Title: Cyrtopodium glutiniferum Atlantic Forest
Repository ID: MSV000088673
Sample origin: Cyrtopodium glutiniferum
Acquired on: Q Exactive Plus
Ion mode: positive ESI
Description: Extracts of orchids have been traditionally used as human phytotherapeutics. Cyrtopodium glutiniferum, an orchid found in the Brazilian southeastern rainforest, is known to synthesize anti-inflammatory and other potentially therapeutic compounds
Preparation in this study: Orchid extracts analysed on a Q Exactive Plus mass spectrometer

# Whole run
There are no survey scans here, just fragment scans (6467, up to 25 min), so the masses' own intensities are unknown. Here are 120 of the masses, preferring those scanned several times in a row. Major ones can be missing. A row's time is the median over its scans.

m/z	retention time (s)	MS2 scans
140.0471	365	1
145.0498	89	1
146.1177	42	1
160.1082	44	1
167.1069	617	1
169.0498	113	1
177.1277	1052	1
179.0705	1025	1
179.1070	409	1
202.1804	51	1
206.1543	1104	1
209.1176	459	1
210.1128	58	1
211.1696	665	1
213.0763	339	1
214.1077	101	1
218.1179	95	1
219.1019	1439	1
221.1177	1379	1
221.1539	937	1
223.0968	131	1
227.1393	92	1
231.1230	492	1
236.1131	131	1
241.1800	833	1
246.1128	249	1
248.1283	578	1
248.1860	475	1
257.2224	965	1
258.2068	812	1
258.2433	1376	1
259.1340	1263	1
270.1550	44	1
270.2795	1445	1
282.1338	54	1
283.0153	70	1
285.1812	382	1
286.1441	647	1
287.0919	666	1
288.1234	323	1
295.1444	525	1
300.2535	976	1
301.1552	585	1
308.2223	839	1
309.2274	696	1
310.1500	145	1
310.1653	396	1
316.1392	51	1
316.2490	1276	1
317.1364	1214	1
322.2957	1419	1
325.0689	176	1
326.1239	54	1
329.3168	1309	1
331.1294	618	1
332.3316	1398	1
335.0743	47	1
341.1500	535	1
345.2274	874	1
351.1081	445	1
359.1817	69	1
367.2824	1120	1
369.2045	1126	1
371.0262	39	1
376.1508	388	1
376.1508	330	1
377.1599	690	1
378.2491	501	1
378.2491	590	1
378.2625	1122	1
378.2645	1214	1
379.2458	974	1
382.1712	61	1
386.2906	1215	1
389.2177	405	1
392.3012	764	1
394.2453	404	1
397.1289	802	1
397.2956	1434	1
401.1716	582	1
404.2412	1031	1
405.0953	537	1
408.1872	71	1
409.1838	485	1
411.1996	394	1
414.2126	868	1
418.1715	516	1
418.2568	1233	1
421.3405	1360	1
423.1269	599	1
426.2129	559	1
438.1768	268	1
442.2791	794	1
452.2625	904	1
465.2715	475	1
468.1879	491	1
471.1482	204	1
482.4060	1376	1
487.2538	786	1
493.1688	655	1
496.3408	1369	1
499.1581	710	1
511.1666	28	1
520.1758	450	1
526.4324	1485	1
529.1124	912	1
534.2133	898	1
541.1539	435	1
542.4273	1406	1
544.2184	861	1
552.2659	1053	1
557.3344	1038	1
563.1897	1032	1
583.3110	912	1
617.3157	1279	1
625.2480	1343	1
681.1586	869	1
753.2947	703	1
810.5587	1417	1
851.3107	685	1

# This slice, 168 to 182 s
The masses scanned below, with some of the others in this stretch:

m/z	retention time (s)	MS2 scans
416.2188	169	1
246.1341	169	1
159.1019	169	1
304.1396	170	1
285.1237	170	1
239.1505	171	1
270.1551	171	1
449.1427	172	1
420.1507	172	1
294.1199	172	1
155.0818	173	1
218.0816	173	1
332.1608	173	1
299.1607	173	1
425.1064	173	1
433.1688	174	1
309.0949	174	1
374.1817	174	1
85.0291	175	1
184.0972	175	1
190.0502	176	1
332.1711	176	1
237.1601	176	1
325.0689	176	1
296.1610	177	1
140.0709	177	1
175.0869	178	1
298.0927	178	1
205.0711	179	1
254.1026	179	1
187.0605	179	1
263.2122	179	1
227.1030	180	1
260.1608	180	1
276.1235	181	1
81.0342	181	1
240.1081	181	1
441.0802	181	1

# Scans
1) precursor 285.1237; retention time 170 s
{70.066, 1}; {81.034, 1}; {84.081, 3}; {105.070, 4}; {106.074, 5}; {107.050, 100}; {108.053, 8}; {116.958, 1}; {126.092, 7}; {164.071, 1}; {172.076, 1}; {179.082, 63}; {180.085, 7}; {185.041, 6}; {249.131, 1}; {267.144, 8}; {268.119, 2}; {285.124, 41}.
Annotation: Composition C16H17N2O3+; not identified further.
Assigned peaks:
- 285.124 precursor
- 179.082 C9H11N2O2+ (C7H6O lost)
- 126.092 C7H12NO+ (C9H5NO2 lost)
- 107.050 C7H7O+ (C9H10N2O2 lost)
- 105.070 C8H9+ (C8H8N2O3 lost)

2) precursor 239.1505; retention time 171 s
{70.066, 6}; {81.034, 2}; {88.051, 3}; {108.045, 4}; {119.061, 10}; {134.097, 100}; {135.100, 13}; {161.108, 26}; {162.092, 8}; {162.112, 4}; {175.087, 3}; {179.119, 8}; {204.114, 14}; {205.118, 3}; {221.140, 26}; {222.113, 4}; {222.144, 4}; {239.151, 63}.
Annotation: Composition C11H19N4O2+; not identified further.
Assigned peaks:
- 239.151 precursor
- 204.114 C11H14N3O+ (H2O + NH3 lost)
- 179.119 C10H15N2O+ (CH4N2O lost)
- 162.092 C10H12NO+ (CH7N3O lost)
- 161.108 C10H13N2+ (CH6N2O2 lost)
- 134.097 C9H12N+ (C2H7N3O2 lost)
- 119.061 C7H7N2+ (C4H12N2O2 lost)
- 70.066 C4H8N+ (C7H11N3O2 lost)

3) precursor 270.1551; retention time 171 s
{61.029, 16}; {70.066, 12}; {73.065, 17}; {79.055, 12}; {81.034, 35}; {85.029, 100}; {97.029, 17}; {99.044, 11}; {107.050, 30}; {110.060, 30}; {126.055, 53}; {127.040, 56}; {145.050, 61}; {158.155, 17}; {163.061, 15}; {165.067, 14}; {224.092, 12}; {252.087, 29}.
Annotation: Composition C10H24NO7+; not identified further.
Assigned peaks:
- 158.155 C9H20NO+ (CH4O6 lost)
- 145.050 C6H9O4+
- 127.040 C6H7O3+
- 107.050 C7H7O+
- 99.044 C5H7O2+
- 97.029 C5H5O2+
- 85.029 C4H5O2+
- 81.034 C5H5O+
- 79.055 C6H7+
- 73.065 C4H9O+ (C6H15NO6 lost)
- 61.029 C2H5O2+

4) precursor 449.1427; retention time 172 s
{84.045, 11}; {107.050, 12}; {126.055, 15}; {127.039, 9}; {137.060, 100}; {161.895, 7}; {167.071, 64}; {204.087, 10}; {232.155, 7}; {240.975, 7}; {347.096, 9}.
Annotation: Best ion formula, uncertain: C17H30KO11+. This ion alone may not settle the call.
Assigned peaks:
- 240.975 C7H6KO7+
- 167.071 C9H11O3+
- 137.060 C8H9O2+
- 127.039 C6H7O3+
- 107.050 C7H7O+

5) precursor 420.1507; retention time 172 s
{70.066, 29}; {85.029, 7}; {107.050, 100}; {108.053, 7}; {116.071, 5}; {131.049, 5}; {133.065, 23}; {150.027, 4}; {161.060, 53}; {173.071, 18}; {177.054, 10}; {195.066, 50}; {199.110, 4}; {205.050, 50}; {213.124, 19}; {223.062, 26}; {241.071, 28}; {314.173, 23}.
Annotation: Composition C17H26NO11+; not identified further.
Assigned peaks:
- 241.071 C11H13O6+ (C6H13NO5 lost)
- 223.062 C11H11O5+ (C6H15NO6 lost)
- 205.050 C11H9O4+
- 195.066 C10H11O4+
- 161.060 C10H9O2+
- 133.065 C9H9O+
- 131.049 C9H7O+
- 107.050 C7H7O+
- 85.029 C4H5O2+

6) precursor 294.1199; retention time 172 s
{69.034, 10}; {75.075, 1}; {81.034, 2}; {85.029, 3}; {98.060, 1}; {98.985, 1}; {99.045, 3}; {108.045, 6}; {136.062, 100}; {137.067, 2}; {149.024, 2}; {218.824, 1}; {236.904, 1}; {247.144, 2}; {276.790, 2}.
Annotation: Likely formula C12H15N5O4 ([M+H]+, ion C12H16N5O4+).
Candidates for C12H15N5O4 [M+H]+, with the chance of each:
- COC(=O)C1CC(n2cnc3c(N)ncnc32)OC1CO 0.23
- CC(=O)OC1CC(n2cnc3c(N)ncnc32)OC1CO 0.03
- other 0.74
Assigned peaks:
- 136.062 C5H6N5+ (C7H10O4 lost)
- 108.045 C6H6NO+ (C6H10N4O3 lost)
- 69.034 C4H5O+

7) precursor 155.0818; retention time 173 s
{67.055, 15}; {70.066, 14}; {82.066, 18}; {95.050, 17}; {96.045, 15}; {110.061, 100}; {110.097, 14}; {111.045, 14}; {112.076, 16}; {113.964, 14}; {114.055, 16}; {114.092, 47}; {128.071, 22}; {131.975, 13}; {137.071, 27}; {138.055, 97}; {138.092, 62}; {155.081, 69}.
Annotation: Composition C7H11N2O2+; not identified further.
Assigned peaks:
- 155.081 precursor
- 138.055 C7H8NO2+ (NH3 lost)
- 137.071 C7H9N2O+ (H2O lost)
- 128.071 C6H10NO2+ (HCN lost)
- 114.055 C5H8NO2+ (C2H3N lost)
- 112.076 C6H10NO+ (HNCO lost)
- 111.045 C6H7O2+ (CH4N2 lost)
- 110.061 C6H8NO+ (CH3NO lost)
- 96.045 C5H6NO+ (C2H5NO lost)
- 95.050 C6H7O+ (CH4N2O lost)
- 82.066 C5H8N+ (C2H3NO2 lost)
- 70.066 C4H8N+ (C3H3NO2 lost)
- 67.055 C5H7+ (C2H4N2O2 lost)

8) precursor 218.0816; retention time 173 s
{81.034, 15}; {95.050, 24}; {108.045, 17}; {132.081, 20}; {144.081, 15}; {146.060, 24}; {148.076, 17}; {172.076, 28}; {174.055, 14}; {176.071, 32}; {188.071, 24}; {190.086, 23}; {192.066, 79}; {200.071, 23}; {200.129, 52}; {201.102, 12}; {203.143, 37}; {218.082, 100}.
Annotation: Composition C12H12NO3+; not identified further.
Assigned peaks:
- 218.082 precursor
- 200.071 C12H10NO2+ (H2O lost)
- 192.066 C10H10NO3+ (C2H2 lost)
- 190.086 C11H12NO2+ (CO lost)
- 188.071 C11H10NO2+ (CH2O lost)
- 176.071 C10H10NO2+ (C2H2O lost)
- 174.055 C10H8NO2+ (C2H4O lost)
- 172.076 C11H10NO+ (CH2O2 lost)
- 148.076 C9H10NO+ (C3H2O2 lost)
- 146.060 C9H8NO+ (C3H4O2 lost)
- 144.081 C10H10N+ (C2H2O3 lost)
- 132.081 C9H10N+ (C3H2O3 lost)
- 108.045 C6H6NO+ (C6H6O2 lost)
- 95.050 C6H7O+ (C6H5NO2 lost)
- 81.034 C5H5O+ (C7H7NO2 lost)

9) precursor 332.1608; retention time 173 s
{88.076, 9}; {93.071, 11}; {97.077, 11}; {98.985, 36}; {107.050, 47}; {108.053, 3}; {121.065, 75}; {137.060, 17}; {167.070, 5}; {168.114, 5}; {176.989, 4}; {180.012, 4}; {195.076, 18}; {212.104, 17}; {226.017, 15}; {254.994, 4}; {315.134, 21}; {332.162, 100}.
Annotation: Composition C17H22N3O4+; not identified further.
Assigned peaks:
- 332.162 precursor
- 212.104 C9H14N3O3+ (C8H8O lost)
- 195.076 C9H11N2O3+ (C8H11NO lost)
- 168.114 C8H14N3O+ (C9H8O3 lost)
- 137.060 C8H9O2+ (C9H13N3O2 lost)
- 121.065 C8H9O+
- 107.050 C7H7O+
- 97.077 C5H9N2+
- 93.071 C7H9+
- 88.076 C4H10NO+

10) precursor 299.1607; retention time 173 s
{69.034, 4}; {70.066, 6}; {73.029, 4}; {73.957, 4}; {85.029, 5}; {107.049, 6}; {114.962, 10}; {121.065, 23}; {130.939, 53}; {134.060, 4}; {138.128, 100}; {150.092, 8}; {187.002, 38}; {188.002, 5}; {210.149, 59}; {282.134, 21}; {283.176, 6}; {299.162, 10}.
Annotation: Best ion formula, uncertain: C14H23N2O5+.
Candidates, with the chance of each:
- CC(C)C(NC(Cc1ccc(O)cc1)C(=O)O)C(=O)O as [M+NH4]+ 0.16
- O=C(O)CC(NC(=O)C1CCC2CCCCC2N1)C(=O)O as [M+H]+ 0.04
- other 0.80
Assigned peaks:
- 299.162 precursor
- 282.134 C14H20NO5+ (NH3 lost)
- 210.149 C12H20NO2+ (C2H3NO3 lost)
- 150.092 C9H12NO+ (C5H11NO4 lost)
- 138.128 C9H16N+ (C5H7NO5 lost)
- 134.060 C8H8NO+ (C6H15NO4 lost)
- 121.065 C8H9O+ (C6H14N2O4 lost)
- 107.049 C7H7O+ (C7H16N2O4 lost)
- 85.029 C4H5O2+
- 73.029 C3H5O2+
- 70.066 C4H8N+
- 69.034 C4H5O+

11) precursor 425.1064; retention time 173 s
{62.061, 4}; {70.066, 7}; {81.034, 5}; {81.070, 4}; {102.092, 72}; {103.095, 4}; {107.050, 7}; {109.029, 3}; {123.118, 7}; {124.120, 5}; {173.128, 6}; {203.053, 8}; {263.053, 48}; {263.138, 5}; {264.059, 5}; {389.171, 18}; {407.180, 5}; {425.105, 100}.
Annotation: Best ion formula, uncertain: C17H22NaO11+.

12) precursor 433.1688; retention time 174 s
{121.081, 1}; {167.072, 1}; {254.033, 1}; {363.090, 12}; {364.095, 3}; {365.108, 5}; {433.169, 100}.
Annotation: Likely formula C17H30O11 ([M+Na]+, ion C17H30NaO11+).

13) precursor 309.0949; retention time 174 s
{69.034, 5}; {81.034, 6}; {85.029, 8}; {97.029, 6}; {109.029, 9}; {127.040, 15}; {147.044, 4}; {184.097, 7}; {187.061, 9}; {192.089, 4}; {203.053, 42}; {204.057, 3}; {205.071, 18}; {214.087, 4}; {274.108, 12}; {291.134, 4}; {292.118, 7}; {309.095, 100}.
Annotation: Likely formula C13H18O7 ([M+Na]+, ion C13H18NaO7+).
Assigned peaks:
- 309.095 precursor
- 205.071 C8H13O6+ (C5H5NaO lost)
- 203.053 C6H12NaO6+ (C7H6O lost)
- 187.061 C8H11O5+ (C5H7NaO2 lost)
- 147.044 C9H7O2+
- 127.040 C6H7O3+ (C7H11NaO4 lost)
- 109.029 C6H5O2+
- 97.029 C5H5O2+
- 85.029 C4H5O2+
- 81.034 C5H5O+
- 69.034 C4H5O+

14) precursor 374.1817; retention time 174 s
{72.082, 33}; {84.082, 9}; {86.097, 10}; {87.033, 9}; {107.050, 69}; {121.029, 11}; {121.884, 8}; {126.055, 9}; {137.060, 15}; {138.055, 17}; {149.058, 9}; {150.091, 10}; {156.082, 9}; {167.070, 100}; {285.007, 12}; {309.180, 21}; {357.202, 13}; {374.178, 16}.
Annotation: Best ion formula, uncertain: C17H28NO8+.
Assigned peaks:
- 167.070 C9H11O3+
- 156.082 C11H10N+
- 150.091 C9H12NO+
- 137.060 C8H9O2+
- 126.055 C6H8NO2+
- 121.029 C7H5O2+
- 107.050 C7H7O+
- 86.097 C5H12N+
- 84.082 C5H10N+
- 72.082 C4H10N+

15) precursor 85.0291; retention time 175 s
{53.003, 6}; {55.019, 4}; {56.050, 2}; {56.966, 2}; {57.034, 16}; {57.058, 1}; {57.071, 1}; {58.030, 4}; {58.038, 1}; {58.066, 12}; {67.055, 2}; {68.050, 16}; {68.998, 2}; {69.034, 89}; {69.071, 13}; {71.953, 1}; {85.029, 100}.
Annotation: Best ion formula, uncertain: C4H5O2+.

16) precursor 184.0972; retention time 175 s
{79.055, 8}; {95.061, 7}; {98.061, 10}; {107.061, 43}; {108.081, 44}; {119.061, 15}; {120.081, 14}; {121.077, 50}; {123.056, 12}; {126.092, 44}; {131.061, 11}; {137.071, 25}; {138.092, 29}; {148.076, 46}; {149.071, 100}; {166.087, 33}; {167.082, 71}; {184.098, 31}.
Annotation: Best ion formula, uncertain: C9H14NO3+. This ion alone may not settle the call. Much of the strong signal is not assigned to this ion.

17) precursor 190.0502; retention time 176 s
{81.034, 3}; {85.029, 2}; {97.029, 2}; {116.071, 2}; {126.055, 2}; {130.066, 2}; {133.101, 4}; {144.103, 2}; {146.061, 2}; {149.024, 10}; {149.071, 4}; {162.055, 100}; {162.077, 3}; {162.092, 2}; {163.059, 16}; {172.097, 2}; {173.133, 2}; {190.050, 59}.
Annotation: Likely formula C10H7NO3 ([M+H]+, ion C10H8NO3+).
Candidates for C10H7NO3 [M+H]+, with the chance of each:
- Kynurenic acid, O=C(O)c1cc(=O)c2ccccc2[nH]1 0.34
- other 0.66
Assigned peaks:
- 190.050 precursor
- 162.055 C9H8NO2+ (CO lost)
- 149.024 C8H5O3+ (C2H3N lost)

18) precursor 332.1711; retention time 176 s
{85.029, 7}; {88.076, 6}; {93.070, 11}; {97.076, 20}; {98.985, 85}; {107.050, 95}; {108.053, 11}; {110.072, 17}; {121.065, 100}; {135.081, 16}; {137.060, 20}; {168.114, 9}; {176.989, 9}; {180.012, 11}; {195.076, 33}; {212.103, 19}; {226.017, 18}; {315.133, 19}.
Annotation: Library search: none. Formula: undetermined. Small ions: 168.114 C8H14N3O+, 135.081 C9H11O+, 121.065 C8H9O+, 110.072 C5H8N3+, 107.050 C7H7O+, 97.076 C5H9N2+, 93.070 C7H9+, 88.076 C4H10NO+, 85.029 C4H5O2+.

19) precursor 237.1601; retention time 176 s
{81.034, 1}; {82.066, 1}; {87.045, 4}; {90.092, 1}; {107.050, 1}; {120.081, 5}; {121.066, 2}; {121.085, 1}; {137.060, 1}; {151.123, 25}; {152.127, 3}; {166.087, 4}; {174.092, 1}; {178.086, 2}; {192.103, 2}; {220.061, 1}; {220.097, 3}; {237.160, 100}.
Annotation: Composition C13H21N2O2+; not identified further.
Assigned peaks:
- 237.160 precursor
- 192.103 C11H14NO2+ (C2H7N lost)
- 178.086 C10H12NO2+ (C3H9N lost)
- 166.087 C9H12NO2+ (C4H9N lost)
- 151.123 C9H15N2+ (C4H6O2 lost)
- 121.066 C8H9O+ (C5H12N2O lost)
- 120.081 C8H10N+ (C5H11NO2 lost)
- 87.045 C4H7O2+ (C9H14N2 lost)

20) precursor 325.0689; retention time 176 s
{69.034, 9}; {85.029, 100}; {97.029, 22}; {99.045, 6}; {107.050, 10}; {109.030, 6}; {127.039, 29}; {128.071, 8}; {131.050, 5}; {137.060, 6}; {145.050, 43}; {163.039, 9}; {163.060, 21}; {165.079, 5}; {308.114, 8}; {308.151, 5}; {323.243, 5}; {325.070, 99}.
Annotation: Comes out with scan 13, and the two masses fit one molecule, C13H18O7, as [M+Na]+ there and [M+K]+ here. Without that clue: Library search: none. Candidate ion formulas, none certain: C16H14NaO6+, score 0.29. Small ions: 128.071 C6H10NO2+, 127.039 C6H7O3+, 107.050 C7H7O+, 99.045 C5H7O2+, 97.029 C5H5O2+, 85.029 C4H5O2+, 69.034 C4H5O+.

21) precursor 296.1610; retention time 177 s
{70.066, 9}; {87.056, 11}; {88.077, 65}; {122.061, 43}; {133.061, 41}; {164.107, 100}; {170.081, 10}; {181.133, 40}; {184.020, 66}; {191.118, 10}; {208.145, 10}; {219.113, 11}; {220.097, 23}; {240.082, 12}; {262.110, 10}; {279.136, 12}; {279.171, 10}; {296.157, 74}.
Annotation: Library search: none. Formula: undetermined. Losses from the precursor: NH3 to 279.136. Small ions: 164.107 C10H14NO+, 122.061 C7H8NO+, 88.077 C4H10NO+, 87.056 C3H7N2O+, 70.066 C4H8N+.

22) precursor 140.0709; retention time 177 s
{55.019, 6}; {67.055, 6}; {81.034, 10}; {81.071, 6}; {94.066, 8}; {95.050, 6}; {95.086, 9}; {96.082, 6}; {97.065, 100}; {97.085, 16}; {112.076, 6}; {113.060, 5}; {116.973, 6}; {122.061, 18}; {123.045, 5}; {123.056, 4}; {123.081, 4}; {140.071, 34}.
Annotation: Composition C7H10NO2+; not identified further.
Assigned peaks:
- 140.071 precursor
- 123.045 C7H7O2+ (NH3 lost)
- 122.061 C7H8NO+ (H2O lost)
- 113.060 C6H9O2+ (HCN lost)
- 112.076 C6H10NO+ (CO lost)
- 97.065 C6H9O+ (HNCO lost)
- 96.082 C6H10N+ (CO2 lost)
- 95.050 C6H7O+ (CH3NO lost)
- 94.066 C6H8N+ (CH2O2 lost)
- 81.071 C6H9+ (CHNO2 lost)
- 81.034 C5H5O+ (C2H5NO lost)
- 67.055 C5H7+ (C2H3NO2 lost)
- 55.019 C3H3O+ (C4H7NO lost)

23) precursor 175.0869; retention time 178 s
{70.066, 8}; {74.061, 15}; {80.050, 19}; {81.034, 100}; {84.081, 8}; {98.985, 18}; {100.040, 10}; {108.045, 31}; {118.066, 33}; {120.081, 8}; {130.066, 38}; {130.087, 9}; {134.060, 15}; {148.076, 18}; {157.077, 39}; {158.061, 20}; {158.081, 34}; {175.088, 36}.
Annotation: Composition C10H11N2O+; not identified further.
Assigned peaks:
- 175.088 precursor
- 158.061 C10H8NO+ (NH3 lost)
- 157.077 C10H9N2+ (H2O lost)
- 148.076 C9H10NO+ (HCN lost)
- 134.060 C8H8NO+ (C2H3N lost)
- 130.066 C9H8N+ (CH3NO lost)
- 120.081 C8H10N+ (C2HNO lost)
- 118.066 C8H8N+ (C2H3NO lost)
- 108.045 C6H6NO+ (C4H5N lost)
- 81.034 C5H5O+ (C5H6N2 lost)
- 80.050 C5H6N+ (C5H5NO lost)
- 70.066 C4H8N+ (C6H3NO lost)

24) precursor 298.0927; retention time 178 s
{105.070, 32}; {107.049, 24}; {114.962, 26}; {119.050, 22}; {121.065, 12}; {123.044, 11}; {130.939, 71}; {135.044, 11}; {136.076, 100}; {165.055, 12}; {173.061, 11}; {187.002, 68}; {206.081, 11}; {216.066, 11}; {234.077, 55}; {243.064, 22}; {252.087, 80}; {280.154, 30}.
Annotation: Tentatively O=C(O)CC(O)C(=O)NC(Cc1ccc(O)cc1)C(=O)O or a related isomer (C13H15NO7, [M+H]+).

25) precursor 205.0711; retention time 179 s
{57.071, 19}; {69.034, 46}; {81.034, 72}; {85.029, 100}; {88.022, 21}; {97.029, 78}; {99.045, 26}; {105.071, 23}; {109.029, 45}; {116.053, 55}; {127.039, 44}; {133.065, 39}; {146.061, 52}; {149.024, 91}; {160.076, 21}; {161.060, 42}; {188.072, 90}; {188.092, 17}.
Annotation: Composition C8H13O6+; not identified further.

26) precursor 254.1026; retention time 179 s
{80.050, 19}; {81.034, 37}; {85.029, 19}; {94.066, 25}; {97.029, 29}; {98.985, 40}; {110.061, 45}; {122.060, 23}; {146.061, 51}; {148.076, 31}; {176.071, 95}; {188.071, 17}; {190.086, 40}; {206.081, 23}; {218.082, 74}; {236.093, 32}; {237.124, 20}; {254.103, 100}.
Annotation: Composition C12H16NO5+; not identified further.
Assigned peaks:
- 254.103 precursor
- 236.093 C12H14NO4+ (H2O lost)
- 218.082 C12H12NO3+ (2 H2O lost)
- 190.086 C11H12NO2+ (CH2O2 + H2O lost)
- 188.071 C11H10NO2+
- 176.071 C10H10NO2+ (C2H6O3 lost)
- 148.076 C9H10NO+ (C3H6O4 lost)
- 146.061 C9H8NO+ (C3H8O4 lost)
- 122.060 C7H8NO+ (C5H8O4 lost)
- 110.061 C6H8NO+ (C6H8O4 lost)
- 97.029 C5H5O2+ (C7H11NO3 lost)
- 94.066 C6H8N+ (C6H8O5 lost)
- 85.029 C4H5O2+ (C8H11NO3 lost)
- 81.034 C5H5O+ (C7H11NO4 lost)
- 80.050 C5H6N+ (C7H10O5 lost)

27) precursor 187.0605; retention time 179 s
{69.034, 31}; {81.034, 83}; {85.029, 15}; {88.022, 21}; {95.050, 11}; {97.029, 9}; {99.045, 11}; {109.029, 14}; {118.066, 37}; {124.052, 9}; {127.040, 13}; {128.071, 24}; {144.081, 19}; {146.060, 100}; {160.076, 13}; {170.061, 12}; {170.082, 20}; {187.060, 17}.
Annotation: Composition C8H11O5+; not identified further. This scan alone may not settle the call. Much of the strong signal is not assigned to this ion.

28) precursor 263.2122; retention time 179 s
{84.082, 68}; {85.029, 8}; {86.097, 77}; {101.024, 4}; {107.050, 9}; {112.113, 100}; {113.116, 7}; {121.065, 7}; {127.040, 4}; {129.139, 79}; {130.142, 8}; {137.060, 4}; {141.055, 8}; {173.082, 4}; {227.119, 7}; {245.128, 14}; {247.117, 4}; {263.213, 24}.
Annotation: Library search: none. Candidate ion formulas, none certain: C16H27N2O+, score 0.74. Assuming C16H27N2O+: fragments: 129.139 C7H17N2+, 121.065 C8H9O+, 112.113 C7H14N+, 107.050 C7H7O+, 86.097 C5H12N+, 84.082 C5H10N+.

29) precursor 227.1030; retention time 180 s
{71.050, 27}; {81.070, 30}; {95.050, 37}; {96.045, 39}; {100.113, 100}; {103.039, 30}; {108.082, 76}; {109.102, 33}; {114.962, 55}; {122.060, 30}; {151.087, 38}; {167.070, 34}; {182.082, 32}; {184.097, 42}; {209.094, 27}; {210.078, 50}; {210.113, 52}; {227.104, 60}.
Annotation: Composition C10H15N2O4+; not identified further.
Assigned peaks:
- 227.104 precursor
- 210.078 C10H12NO4+ (NH3 lost)
- 209.094 C10H13N2O3+ (H2O lost)
- 184.097 C9H14NO3+ (HNCO lost)
- 182.082 C9H12NO3+ (CH3NO lost)
- 167.070 C9H11O3+ (CH4N2O lost)
- 151.087 C8H11N2O+ (C2H4O3 lost)
- 122.060 C7H8NO+ (C3H7NO3 lost)
- 109.102 C8H13+ (C2H2N2O4 lost)
- 108.082 C7H10N+ (C3H5NO4 lost)
- 103.039 C4H7O3+ (C6H8N2O lost)
- 96.045 C5H6NO+ (C5H9NO3 lost)
- 95.050 C6H7O+ (C4H8N2O3 lost)
- 81.070 C6H9+ (C4H6N2O4 lost)
- 71.050 C4H7O+ (C6H8N2O3 lost)

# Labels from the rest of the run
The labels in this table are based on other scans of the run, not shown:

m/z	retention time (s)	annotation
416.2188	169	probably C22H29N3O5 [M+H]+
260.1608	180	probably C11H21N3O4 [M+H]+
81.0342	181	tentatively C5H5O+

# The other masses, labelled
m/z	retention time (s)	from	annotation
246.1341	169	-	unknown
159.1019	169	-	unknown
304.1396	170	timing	probably [M+NH4]+ of the molecule that gives 309.0949 (C13H18O7)
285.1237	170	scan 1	C16H17N2O3+
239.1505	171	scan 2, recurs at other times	C11H19N4O2+ (perhaps background, or a peak's tail)
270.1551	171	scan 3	C10H24NO7+
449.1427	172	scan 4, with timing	probably [M+K]+ of the molecule that gives 433.1688 (C17H30O11)
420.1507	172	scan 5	C17H26NO11+
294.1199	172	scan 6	probably C12H15N5O4 [M+H]+
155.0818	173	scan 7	C7H11N2O2+
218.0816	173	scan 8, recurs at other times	C12H12NO3+ (perhaps background, or a peak's tail)
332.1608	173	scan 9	C17H22N3O4+
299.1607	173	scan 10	tentatively C14H23N2O5+
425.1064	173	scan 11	tentatively C17H22NaO11+
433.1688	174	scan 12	probably C17H30O11 [M+Na]+
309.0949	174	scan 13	probably C13H18O7 [M+Na]+
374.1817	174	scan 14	tentatively C17H28NO8+
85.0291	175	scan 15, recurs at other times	tentatively C4H5O2+ (perhaps background, or a peak's tail)
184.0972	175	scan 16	tentatively C9H14NO3+ (the spectrum may be mixed)
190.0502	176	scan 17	probably C10H7NO3 [M+H]+
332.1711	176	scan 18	unknown
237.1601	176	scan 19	C13H21N2O2+
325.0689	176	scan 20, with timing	probably [M+K]+ of the molecule that gives 309.0949 (C13H18O7)
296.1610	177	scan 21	unknown
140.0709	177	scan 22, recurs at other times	C7H10NO2+ (perhaps background, or a peak's tail)
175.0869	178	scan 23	C10H11N2O+
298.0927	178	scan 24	tentatively O=C(O)CC(O)C(=O)NC(Cc1ccc(O)cc1)C(=O)O or an isomer, C13H15NO7 [M+H]+
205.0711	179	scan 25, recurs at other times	probably C8H13O6+ (perhaps background, or a peak's tail)
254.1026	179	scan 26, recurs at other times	C12H16NO5+ (perhaps background, or a peak's tail)
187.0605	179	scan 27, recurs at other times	probably C8H11O5+ (the spectrum may be mixed) (perhaps background, or a peak's tail)
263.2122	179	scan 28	unknown
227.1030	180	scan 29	C10H15N2O4+
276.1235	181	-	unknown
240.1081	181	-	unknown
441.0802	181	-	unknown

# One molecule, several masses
- At 174 s, 2 masses probably come from one molecule, C17H30O11: 433.1688 [M+Na]+ and 449.1427 [M+K]+.
- At 174 s, 3 masses probably come from one molecule, C13H18O7: 309.0949 [M+Na]+, 304.1396 [M+NH4]+ and 325.0689 [M+K]+.